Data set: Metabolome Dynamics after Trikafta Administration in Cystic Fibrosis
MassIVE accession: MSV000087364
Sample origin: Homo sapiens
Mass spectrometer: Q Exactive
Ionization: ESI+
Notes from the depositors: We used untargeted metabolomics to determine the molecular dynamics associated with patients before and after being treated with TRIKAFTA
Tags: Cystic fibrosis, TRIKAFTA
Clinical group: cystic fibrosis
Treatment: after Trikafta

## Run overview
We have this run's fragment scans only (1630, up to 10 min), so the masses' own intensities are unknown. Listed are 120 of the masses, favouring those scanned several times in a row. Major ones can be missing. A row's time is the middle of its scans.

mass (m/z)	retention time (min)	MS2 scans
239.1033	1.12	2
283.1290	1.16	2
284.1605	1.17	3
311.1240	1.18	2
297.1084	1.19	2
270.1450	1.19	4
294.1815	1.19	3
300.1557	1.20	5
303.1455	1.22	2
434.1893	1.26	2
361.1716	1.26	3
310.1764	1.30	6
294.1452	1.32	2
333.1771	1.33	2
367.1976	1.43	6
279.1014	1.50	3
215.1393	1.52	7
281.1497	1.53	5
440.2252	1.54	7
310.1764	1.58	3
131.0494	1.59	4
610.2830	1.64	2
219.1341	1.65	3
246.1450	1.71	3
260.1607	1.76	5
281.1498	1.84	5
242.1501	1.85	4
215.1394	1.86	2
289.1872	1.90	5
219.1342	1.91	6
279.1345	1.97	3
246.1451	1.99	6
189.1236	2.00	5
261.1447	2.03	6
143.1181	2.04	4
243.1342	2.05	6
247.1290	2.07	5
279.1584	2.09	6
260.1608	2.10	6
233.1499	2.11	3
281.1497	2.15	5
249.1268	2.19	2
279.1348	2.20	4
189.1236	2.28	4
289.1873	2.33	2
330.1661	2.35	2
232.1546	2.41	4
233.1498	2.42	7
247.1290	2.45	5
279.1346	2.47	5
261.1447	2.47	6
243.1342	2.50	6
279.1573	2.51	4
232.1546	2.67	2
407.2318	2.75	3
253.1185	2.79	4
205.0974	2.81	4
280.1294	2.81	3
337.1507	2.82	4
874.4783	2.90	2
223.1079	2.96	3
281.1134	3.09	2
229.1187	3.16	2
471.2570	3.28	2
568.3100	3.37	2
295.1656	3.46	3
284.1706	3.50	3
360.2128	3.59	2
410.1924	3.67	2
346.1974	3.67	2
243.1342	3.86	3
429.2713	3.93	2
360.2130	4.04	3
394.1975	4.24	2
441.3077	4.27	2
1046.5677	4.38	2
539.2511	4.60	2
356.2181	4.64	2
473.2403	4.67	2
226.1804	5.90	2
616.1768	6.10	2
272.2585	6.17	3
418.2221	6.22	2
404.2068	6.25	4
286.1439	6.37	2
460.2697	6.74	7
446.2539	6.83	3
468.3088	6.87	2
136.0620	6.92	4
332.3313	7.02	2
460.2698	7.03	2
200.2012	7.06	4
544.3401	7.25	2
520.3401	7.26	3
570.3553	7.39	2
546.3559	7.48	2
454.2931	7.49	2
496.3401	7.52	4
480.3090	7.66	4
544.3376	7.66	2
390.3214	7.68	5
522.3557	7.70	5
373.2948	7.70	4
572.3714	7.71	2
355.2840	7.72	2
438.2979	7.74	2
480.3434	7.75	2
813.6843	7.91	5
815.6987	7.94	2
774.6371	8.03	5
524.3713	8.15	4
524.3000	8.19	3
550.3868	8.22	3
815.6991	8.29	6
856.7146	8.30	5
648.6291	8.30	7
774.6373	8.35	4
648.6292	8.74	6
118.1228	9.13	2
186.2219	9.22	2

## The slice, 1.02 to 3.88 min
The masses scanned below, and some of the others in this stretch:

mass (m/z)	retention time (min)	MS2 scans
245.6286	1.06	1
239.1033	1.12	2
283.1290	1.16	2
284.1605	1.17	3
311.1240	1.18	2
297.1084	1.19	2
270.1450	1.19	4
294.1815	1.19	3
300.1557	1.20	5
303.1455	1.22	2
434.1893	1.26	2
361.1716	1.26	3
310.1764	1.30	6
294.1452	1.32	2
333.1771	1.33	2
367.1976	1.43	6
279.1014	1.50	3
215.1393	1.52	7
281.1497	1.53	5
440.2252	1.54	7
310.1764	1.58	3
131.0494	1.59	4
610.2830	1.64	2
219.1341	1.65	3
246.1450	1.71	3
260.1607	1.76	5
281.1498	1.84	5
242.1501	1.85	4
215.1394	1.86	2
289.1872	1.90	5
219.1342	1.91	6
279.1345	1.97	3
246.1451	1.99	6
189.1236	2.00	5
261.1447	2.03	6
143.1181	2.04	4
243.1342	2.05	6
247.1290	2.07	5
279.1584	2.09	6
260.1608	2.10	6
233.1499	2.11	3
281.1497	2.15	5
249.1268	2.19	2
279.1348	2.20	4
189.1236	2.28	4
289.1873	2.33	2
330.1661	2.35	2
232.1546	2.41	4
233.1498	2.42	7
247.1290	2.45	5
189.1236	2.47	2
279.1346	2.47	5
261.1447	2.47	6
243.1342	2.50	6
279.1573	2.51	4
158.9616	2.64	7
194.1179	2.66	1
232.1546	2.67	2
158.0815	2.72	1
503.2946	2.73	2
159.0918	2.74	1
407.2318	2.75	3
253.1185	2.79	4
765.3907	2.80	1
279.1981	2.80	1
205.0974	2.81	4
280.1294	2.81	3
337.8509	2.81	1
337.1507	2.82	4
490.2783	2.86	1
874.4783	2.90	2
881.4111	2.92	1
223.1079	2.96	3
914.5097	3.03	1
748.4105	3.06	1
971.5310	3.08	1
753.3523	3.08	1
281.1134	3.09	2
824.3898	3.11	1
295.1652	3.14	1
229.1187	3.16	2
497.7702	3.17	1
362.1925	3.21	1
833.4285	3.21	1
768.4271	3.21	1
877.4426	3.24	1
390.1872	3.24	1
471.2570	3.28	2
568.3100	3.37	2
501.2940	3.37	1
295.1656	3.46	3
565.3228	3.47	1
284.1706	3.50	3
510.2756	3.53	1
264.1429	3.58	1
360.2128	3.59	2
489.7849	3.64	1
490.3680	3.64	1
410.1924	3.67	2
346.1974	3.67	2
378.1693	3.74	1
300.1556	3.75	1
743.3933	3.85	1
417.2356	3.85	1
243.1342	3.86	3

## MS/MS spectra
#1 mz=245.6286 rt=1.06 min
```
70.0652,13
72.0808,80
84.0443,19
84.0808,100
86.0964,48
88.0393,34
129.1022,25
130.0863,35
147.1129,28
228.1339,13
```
No confident formula. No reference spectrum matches.

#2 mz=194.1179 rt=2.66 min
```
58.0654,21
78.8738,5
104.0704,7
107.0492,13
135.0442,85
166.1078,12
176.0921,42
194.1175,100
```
Losses from the precursor: C3H9N to 135.0442. Fragments: 135.0442 C8H7O2+, 107.0492 C7H7O+, 58.0654 C3H8N+. [M]+ of C11H16NO2; best candidate, uncertain: (4-carboxyphenyl)methyl-trimethylazanium, C[N+](C)(C)Cc1ccc(C(=O)O)cc1.
Structure candidates for C11H16NO2 [M]+, most likely first: 0.54 (4-carboxyphenyl)methyl-trimethylazanium, C[N+](C)(C)Cc1ccc(C(=O)O)cc1; 0.06 (3-carboxyphenyl)methyl-trimethylazanium, C[N+](C)(C)Cc1cccc(C(=O)O)c1; 0.40 none of these

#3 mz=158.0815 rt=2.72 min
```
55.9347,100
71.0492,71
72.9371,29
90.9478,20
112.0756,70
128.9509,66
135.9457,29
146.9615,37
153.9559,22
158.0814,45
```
Losses from the precursor: CH2O2 to 112.0756. Peaks explained: 112.0756 C6H10NO+, 71.0492 C4H7O+. The ion is C7H12NO3+. Some main peaks are unassigned, so the spectrum may be mixed.

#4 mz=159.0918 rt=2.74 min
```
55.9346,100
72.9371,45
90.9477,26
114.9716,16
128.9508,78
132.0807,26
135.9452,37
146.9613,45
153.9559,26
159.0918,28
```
Likely inorganic or metal-containing ion.

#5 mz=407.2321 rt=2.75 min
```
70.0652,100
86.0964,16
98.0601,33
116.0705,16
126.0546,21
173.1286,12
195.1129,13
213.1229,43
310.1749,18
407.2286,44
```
By mass alone: 126.0546 C6H8NO2+, 116.0705 C5H10NO2+, 98.0601 C5H8NO+, 86.0964 C5H12N+, 70.0652 C4H8N+. No confident formula. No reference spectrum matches.

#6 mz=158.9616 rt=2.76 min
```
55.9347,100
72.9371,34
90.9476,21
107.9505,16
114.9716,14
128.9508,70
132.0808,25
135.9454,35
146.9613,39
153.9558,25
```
Likely salt cluster ion.

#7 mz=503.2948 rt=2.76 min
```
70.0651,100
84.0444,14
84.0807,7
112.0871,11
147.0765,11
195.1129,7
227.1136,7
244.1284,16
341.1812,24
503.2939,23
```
Likely formula C20H38N8O7 ([M+H]+, ion C20H39N8O7+). This scan alone may not settle the call.

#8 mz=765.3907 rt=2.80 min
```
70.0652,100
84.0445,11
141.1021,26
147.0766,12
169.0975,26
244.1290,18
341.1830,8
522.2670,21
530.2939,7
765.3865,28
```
Assigned ions: 141.1021 C7H13N2O+, 70.0652 C4H8N+. Likely formula C33H52N10O11 ([M+H]+, ion C33H53N10O11+).
Structure candidates for C33H52N10O11 [M+H]+, most likely first: 0.11 CC(N)C(=O)N1CCCC1C(=O)N1CCCC1C(=O)NC(C)C(=O)NCC(=O)NC(CCC(N)=O)C(=O)N1CCCC1C(=O)NC(CCC(N)=O)C(=O)O (in silico); 0.89 none of these

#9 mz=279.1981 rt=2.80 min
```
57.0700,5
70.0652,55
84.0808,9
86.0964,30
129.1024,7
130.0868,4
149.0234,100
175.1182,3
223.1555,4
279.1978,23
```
By mass alone: 70.0652 C4H8N+, 57.0700 C4H9+. No confident formula. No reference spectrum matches.

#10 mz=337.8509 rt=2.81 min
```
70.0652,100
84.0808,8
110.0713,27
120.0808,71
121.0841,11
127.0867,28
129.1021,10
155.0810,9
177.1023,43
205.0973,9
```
By mass alone: 129.1021 C6H13N2O+, 127.0867 C6H11N2O+, 120.0808 C8H10N+, 110.0713 C5H8N3+, 70.0652 C4H8N+. No confident formula. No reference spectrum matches.

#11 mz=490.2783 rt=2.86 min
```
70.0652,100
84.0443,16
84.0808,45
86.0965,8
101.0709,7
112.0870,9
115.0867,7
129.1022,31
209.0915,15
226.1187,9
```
By mass alone: 129.1022 C6H13N2O+, 112.0870 C5H10N3+, 84.0808 C5H10N+, 84.0443 C4H6NO+, 70.0652 C4H8N+. No confident formula. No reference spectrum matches.

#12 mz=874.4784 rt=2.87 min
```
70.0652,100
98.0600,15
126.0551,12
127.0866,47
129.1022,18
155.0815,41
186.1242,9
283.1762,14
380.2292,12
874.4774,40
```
Fragment formulas: 127.0866 C6H11N2O+, 70.0652 C4H8N+. Likely formula C40H63N11O11 ([M+H]+, ion C40H64N11O11+).
Structure candidates for C40H63N11O11 [M+H]+, most likely first: 0.14 NCCCCC(NC(=O)CNC(=O)C1CCCN1C(=O)C1CCCN1C(=O)C1CCCN1C(=O)C1CCCN1C(=O)CN)C(=O)N1CCCC1C(=O)NC(CCC(N)=O)C(=O)O (in silico); 0.86 none of these

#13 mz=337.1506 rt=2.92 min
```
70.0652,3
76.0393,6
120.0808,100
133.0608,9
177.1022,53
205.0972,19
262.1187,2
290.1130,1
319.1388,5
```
Peaks explained: 205.0972 C11H13N2O2+, 177.1022 C10H13N2O+, 133.0608 C4H9N2O3+, 120.0808 C8H10N+, 76.0393 C2H6NO2+. [M+H]+ of C15H20N4O5; a weak lead is NCC(=O)NC(Cc1ccccc1)C(=O)NCC(=O)NCC(=O)O or something close to it.

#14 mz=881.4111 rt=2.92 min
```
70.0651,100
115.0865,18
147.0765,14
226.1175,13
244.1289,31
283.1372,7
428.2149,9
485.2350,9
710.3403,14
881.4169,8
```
Assigned ions: 244.1289 C10H18N3O4+, 70.0651 C4H8N+. Likely formula C36H56N12O14 ([M+H]+, ion C36H57N12O14+).

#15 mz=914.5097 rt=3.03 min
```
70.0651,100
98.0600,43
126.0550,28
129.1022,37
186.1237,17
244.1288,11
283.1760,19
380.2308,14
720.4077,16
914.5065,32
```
Fragments: 129.1022 C6H13N2O+, 98.0600 C5H8NO+, 70.0651 C4H8N+. Ion formula probably C43H68N11O11+.

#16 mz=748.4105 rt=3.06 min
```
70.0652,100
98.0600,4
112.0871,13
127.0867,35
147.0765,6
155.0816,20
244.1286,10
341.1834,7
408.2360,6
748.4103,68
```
Assigned ions: 127.0867 C6H11N2O+, 70.0652 C4H8N+. Likely formula C33H53N11O9 ([M+H]+, ion C33H54N11O9+).
Structure candidates for C33H53N11O9 [M+H]+, most likely first: 0.17 NCC(=O)N1CCCC1C(=O)N1CCCC1C(=O)NC(CCCN=C(N)N)C(=O)N1CCCC1C(=O)N1CCCC1C(=O)NC(CCC(N)=O)C(=O)O (in silico); 0.83 none of these

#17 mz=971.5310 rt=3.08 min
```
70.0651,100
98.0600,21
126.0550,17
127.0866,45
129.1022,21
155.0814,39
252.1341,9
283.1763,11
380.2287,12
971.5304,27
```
Fragment formulas: 155.0814 C7H11N2O2+, 127.0866 C6H11N2O+, 98.0600 C5H8NO+, 70.0651 C4H8N+. Ion formula probably C45H71N12O12+. Likely class: Polypeptides.
Structure candidates for C45H70N12O12 [M+H]+, most likely first: 0.11 NCCCCC(NC(=O)CNC(=O)C1CCCN1C(=O)C1CCCN1C(=O)C1CCCN1C(=O)C1CCCN1C(=O)C1CCCN1C(=O)CN)C(=O)N1CCCC1C(=O)NC(CCC(N)=O)C(=O)O (in silico); 0.89 none of these

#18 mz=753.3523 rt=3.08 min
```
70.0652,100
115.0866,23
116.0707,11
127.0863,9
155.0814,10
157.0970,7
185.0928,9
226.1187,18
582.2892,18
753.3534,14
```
By mass alone: 155.0814 C7H11N2O2+, 127.0863 C6H11N2O+, 116.0707 C5H10NO2+, 115.0866 C5H11N2O+, 70.0652 C4H8N+. No confident formula. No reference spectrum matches.

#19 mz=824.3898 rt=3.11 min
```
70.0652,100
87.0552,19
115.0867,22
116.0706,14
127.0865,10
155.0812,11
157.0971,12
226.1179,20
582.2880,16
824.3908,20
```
By mass alone: 157.0971 C7H13N2O2+, 116.0706 C5H10NO2+, 115.0867 C5H11N2O+, 87.0552 C3H7N2O+, 70.0652 C4H8N+. No confident formula. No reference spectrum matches.

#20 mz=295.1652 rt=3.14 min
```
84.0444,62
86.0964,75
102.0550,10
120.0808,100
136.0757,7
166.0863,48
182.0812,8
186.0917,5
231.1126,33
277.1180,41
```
Fragment formulas: 120.0808 C8H10N+, 86.0964 C5H12N+. Likely formula C15H22N2O4 ([M+H]+, ion C15H23N2O4+).
Structure candidates for C15H22N2O4 [M+H]+, most likely first: 0.19 H-Leu-Tyr-OH, CC(C)CC(N)C(=O)NC(Cc1ccc(O)cc1)C(=O)O; 0.06 Ile-Tyr, CCC(C)C(N)C(=O)NC(Cc1ccc(O)cc1)C(=O)O; 0.75 none of these

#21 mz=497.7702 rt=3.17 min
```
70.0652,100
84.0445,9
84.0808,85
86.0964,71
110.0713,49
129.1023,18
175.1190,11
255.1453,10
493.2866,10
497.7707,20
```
By mass alone: 129.1023 C6H13N2O+, 110.0713 C5H8N3+, 86.0964 C5H12N+, 84.0808 C5H10N+, 70.0652 C4H8N+. No confident formula. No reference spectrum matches.

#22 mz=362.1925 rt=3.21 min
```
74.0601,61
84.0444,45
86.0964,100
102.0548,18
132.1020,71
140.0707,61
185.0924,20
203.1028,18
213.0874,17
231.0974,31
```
Assigned ions: 140.0707 C7H10NO2+, 132.1020 C6H14NO2+, 86.0964 C5H12N+, 74.0601 C3H8NO+. Likely formula C15H27N3O7 ([M+H]+, ion C15H28N3O7+). Likely class: Polypeptides.
Structure candidates for C15H27N3O7 [M+H]+, most likely first: 0.25 Thr-Glu-Leu, CC(C)CC(NC(=O)C(CCC(=O)O)NC(=O)C(N)C(C)O)C(=O)O; 0.09 Thr-Glu-Ile, CCC(C)C(NC(=O)C(CCC(=O)O)NC(=O)C(N)C(C)O)C(=O)O; 0.66 none of these

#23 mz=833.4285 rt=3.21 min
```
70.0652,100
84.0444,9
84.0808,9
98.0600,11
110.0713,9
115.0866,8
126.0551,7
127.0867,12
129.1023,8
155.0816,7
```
By mass alone: 127.0867 C6H11N2O+, 110.0713 C5H8N3+, 98.0600 C5H8NO+, 84.0444 C4H6NO+, 70.0652 C4H8N+. No confident formula. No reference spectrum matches.

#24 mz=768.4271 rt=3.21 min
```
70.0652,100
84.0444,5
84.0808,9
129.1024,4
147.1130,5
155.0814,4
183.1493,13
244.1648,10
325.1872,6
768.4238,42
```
[M+H]+ of C34H57N9O11; a weak lead is CC(C)CC(NC(=O)C1CCCN1C(=O)C(C)NC(=O)C(N)CCC(=O)O)C(=O)NC(CC(N)=O)C(=O)N1CCCC1C(=O)NC(CCCCN)C(=O)O or something close to it. Likely class: Polypeptides.
Structure candidates for C34H57N9O11 [M+H]+, most likely first: 0.21 CC(C)CC(NC(=O)C1CCCN1C(=O)C(C)NC(=O)C(N)CCC(=O)O)C(=O)NC(CC(N)=O)C(=O)N1CCCC1C(=O)NC(CCCCN)C(=O)O; 0.79 none of these

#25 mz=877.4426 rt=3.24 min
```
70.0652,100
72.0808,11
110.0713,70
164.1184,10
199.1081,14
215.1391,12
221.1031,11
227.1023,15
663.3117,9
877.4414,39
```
By mass alone: 164.1184 C9H14N3+, 110.0713 C5H8N3+, 72.0808 C4H10N+, 70.0652 C4H8N+. No confident formula. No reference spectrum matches.

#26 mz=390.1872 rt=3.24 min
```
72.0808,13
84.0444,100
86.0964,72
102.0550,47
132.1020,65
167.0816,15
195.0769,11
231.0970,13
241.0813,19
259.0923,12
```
[M+H]+ of C16H27N3O8; a weak lead is Glu-Glu-Leu, CC(C)CC(NC(=O)C(CCC(=O)O)NC(=O)C(N)CCC(=O)O)C(=O)O or something close to it.
Structure candidates for C16H27N3O8 [M+H]+, most likely first: 0.34 Glu-Glu-Leu, CC(C)CC(NC(=O)C(CCC(=O)O)NC(=O)C(N)CCC(=O)O)C(=O)O; 0.10 Glu-Glu-Ile, CCC(C)C(NC(=O)C(CCC(=O)O)NC(=O)C(N)CCC(=O)O)C(=O)O; 0.56 none of these

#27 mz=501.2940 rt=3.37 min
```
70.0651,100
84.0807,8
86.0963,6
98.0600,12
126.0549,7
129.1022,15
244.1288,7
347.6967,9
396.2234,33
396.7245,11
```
By mass alone: 129.1022 C6H13N2O+, 126.0549 C6H8NO2+, 98.0600 C5H8NO+, 84.0807 C5H10N+, 70.0651 C4H8N+. No confident formula. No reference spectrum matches.

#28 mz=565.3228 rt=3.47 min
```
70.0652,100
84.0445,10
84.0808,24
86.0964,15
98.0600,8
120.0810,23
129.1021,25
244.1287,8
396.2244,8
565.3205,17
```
By mass alone: 129.1021 C6H13N2O+, 120.0810 C8H10N+, 86.0964 C5H12N+, 84.0808 C5H10N+, 70.0652 C4H8N+. Candidate ion formulas, none certain: C28H45N4O8+, score 0.09. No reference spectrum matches.

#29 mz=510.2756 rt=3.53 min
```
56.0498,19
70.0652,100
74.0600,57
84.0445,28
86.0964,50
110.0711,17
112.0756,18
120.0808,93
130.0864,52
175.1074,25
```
By mass alone: 130.0864 C6H12NO2+, 120.0808 C8H10N+, 86.0964 C5H12N+, 74.0600 C3H8NO+, 70.0652 C4H8N+. Candidate ion formulas, none certain: C32H36N3O3+, score 0.36. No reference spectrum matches.

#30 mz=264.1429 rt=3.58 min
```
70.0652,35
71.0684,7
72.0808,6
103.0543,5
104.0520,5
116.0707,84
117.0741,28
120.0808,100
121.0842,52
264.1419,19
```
By mass alone: 120.0808 C8H10N+, 116.0707 C5H10NO2+, 72.0808 C4H10N+, 70.0652 C4H8N+. No confident formula. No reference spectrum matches.

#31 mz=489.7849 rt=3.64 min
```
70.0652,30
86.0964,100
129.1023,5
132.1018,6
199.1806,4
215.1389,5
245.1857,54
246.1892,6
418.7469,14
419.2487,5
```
By mass alone: 132.1018 C6H14NO2+, 129.1023 C6H13N2O+, 86.0964 C5H12N+, 70.0652 C4H8N+. No confident formula. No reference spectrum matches.

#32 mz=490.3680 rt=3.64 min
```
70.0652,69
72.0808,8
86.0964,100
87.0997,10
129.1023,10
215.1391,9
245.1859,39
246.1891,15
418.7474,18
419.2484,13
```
Ion formula probably C24H49N4O6+. The selected precursor is its M+1 isotope peak.

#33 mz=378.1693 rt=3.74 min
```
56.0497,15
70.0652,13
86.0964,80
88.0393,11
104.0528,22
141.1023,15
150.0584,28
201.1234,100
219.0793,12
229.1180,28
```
Fragment formulas: 229.1180 C10H17N2O4+, 201.1234 C9H17N2O3+, 86.0964 C5H12N+. [M+H]+ of C15H27N3O6S; a weak lead is Asp-Leu-Met, CSCCC(NC(=O)C(CC(C)C)NC(=O)C(N)CC(=O)O)C(=O)O or something close to it.
Structure candidates for C15H27N3O6S [M+H]+, most likely first: 0.18 Asp-Leu-Met, CSCCC(NC(=O)C(CC(C)C)NC(=O)C(N)CC(=O)O)C(=O)O; 0.05 Asp-Ile-Met, CCC(C)C(NC(=O)C(N)CC(=O)O)C(=O)NC(CCSC)C(=O)O; 0.77 none of these

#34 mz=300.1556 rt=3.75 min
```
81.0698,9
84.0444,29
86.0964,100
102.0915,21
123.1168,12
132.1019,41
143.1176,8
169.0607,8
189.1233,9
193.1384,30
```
Assigned product ions: 132.1019 C6H14NO2+, 86.0964 C5H12N+. Likely formula C13H21N3O5 ([M+H]+, ion C13H22N3O5+).
Structure candidates for C13H21N3O5 [M+H]+, most likely first: 0.15 CC(C)CC(NC(=O)CNC(=O)C1CCC(=O)N1)C(=O)O (in silico); 0.85 none of these

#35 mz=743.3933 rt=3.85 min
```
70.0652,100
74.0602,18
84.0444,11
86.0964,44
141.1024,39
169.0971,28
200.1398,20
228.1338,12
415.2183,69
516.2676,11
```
Ion formula probably C32H55N8O12+. This spectrum alone may not be enough to confirm it.

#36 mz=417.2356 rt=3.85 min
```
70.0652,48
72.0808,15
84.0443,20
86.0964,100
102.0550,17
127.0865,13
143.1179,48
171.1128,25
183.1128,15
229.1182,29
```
Fragments: 143.1179 C7H15N2O+, 86.0964 C5H12N+. Likely formula C18H32N4O7 ([M+H]+, ion C18H33N4O7+).

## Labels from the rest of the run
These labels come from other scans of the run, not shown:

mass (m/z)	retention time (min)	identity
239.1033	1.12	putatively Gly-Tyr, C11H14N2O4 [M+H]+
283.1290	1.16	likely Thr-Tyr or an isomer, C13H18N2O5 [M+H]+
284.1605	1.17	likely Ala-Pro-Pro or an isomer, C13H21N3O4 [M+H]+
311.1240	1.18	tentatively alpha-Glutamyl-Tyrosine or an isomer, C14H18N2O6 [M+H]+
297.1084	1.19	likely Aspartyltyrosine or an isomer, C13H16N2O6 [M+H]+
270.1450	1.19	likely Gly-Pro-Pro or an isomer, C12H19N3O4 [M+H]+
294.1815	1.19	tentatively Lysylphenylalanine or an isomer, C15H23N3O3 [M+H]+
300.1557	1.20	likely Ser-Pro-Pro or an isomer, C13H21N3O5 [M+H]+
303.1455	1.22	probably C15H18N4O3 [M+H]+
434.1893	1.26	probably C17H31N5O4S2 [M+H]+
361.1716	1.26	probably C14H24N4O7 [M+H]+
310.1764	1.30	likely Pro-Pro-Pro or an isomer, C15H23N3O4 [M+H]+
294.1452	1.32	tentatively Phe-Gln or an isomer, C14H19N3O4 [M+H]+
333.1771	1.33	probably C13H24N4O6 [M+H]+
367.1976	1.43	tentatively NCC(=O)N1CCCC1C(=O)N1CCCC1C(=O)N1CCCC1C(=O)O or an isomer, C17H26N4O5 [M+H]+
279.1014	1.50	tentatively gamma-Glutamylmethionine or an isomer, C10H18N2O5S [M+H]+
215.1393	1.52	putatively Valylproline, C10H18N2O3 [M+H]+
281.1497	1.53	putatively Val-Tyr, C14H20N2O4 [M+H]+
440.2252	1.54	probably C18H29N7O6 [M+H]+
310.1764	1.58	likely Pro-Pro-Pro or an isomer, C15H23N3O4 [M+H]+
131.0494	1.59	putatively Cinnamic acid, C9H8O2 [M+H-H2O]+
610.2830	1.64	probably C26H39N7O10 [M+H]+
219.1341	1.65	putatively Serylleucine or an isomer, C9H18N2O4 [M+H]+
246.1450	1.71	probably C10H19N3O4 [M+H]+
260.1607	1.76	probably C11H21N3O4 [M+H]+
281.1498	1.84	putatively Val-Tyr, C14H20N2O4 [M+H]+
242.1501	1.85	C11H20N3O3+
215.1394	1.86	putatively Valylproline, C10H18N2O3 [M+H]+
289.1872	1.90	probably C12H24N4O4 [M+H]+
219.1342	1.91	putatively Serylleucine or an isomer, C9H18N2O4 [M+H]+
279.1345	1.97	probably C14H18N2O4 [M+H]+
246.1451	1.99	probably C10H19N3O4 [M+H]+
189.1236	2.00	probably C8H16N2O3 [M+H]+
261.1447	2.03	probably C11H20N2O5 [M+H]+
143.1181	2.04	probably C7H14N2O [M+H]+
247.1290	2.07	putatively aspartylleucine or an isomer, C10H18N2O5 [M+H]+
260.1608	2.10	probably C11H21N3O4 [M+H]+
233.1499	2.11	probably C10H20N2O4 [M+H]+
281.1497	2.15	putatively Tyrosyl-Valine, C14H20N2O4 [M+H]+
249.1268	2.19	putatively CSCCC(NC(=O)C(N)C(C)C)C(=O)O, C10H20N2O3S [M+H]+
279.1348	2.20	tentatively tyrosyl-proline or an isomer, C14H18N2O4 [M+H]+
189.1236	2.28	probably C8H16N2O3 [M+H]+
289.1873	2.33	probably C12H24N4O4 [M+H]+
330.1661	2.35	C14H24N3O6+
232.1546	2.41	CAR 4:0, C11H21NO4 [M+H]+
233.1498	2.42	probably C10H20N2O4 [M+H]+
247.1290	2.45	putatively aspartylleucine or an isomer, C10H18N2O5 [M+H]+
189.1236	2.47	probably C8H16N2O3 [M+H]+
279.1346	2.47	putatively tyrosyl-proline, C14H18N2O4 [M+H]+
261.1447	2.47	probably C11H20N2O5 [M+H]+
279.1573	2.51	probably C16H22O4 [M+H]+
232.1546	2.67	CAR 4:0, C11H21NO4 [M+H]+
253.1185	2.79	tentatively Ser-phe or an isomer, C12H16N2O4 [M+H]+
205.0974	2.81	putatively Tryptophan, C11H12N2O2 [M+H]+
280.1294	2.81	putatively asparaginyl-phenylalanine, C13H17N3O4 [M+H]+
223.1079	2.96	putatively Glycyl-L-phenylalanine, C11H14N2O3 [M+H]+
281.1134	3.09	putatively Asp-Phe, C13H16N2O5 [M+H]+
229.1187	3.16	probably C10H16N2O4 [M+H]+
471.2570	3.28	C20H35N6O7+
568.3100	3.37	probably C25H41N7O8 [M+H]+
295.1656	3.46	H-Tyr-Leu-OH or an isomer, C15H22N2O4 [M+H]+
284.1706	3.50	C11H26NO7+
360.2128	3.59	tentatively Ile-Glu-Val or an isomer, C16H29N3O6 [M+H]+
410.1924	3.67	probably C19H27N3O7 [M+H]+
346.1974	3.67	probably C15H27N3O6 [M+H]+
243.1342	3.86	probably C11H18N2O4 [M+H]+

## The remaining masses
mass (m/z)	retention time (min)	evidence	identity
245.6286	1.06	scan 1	unknown
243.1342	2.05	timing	probably [M+H-NH3]+ of the molecule that gives 260.1608 (C11H21N3O4)
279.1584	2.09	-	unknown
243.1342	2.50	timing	probably [M+H-H2O]+ of the molecule that gives 261.1447 (C11H20N2O5)
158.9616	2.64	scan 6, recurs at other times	probably a salt cluster ion (perhaps background, or a peak's tail)
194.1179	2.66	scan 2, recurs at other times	tentatively (4-carboxyphenyl)methyl-trimethylazanium, C11H16NO2 [M]+, usually a lab contaminant (perhaps background, or a peak's tail)
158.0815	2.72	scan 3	probably C7H12NO3+ (the spectrum may be mixed)
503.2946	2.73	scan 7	probably C20H38N8O7 [M+H]+
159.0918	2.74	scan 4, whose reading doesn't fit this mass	unknown
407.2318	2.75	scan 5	unknown
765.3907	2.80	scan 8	probably C33H52N10O11 [M+H]+
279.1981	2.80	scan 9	unknown
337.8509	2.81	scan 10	unknown
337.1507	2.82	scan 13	tentatively NCC(=O)NC(Cc1ccccc1)C(=O)NCC(=O)NCC(=O)O or an isomer, C15H20N4O5 [M+H]+
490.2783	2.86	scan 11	unknown
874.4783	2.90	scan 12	probably C40H63N11O11 [M+H]+
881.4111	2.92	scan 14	probably C36H56N12O14 [M+H]+
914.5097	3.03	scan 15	tentatively C43H68N11O11+
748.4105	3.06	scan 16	probably C33H53N11O9 [M+H]+
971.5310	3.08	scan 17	tentatively C45H71N12O12+
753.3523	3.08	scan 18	unknown
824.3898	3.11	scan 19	unknown
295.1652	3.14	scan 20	probably C15H22N2O4 [M+H]+
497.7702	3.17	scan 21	unknown
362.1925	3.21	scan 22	probably C15H27N3O7 [M+H]+
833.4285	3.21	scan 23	unknown
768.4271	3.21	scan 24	tentatively CC(C)CC(NC(=O)C1CCCN1C(=O)C(C)NC(=O)C(N)CCC(=O)O)C(=O)NC(CC(N)=O)C(=O)N1CCCC1C(=O)NC(CCCCN)C(=O)O or an isomer, C34H57N9O11 [M+H]+
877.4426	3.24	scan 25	unknown
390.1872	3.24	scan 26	tentatively Glu-Glu-Leu or an isomer, C16H27N3O8 [M+H]+
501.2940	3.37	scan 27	unknown
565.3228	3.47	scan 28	unknown
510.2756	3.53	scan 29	unknown
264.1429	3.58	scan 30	unknown
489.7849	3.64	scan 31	unknown
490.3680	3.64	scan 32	perhaps an isotope peak of C24H49N4O6+
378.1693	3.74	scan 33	tentatively Asp-Leu-Met or an isomer, C15H27N3O6S [M+H]+
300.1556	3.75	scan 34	probably C13H21N3O5 [M+H]+
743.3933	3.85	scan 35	tentatively C32H55N8O12+
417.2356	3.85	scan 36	probably C18H32N4O7 [M+H]+

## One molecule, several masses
- At 2.10 min, 2 masses probably come from one molecule, C11H21N3O4: 260.1608 [M+H]+ and 243.1342 [M+H-NH3]+.
- At 2.47 min, 2 masses probably come from one molecule, C11H20N2O5: 261.1447 [M+H]+ and 243.1342 [M+H-H2O]+.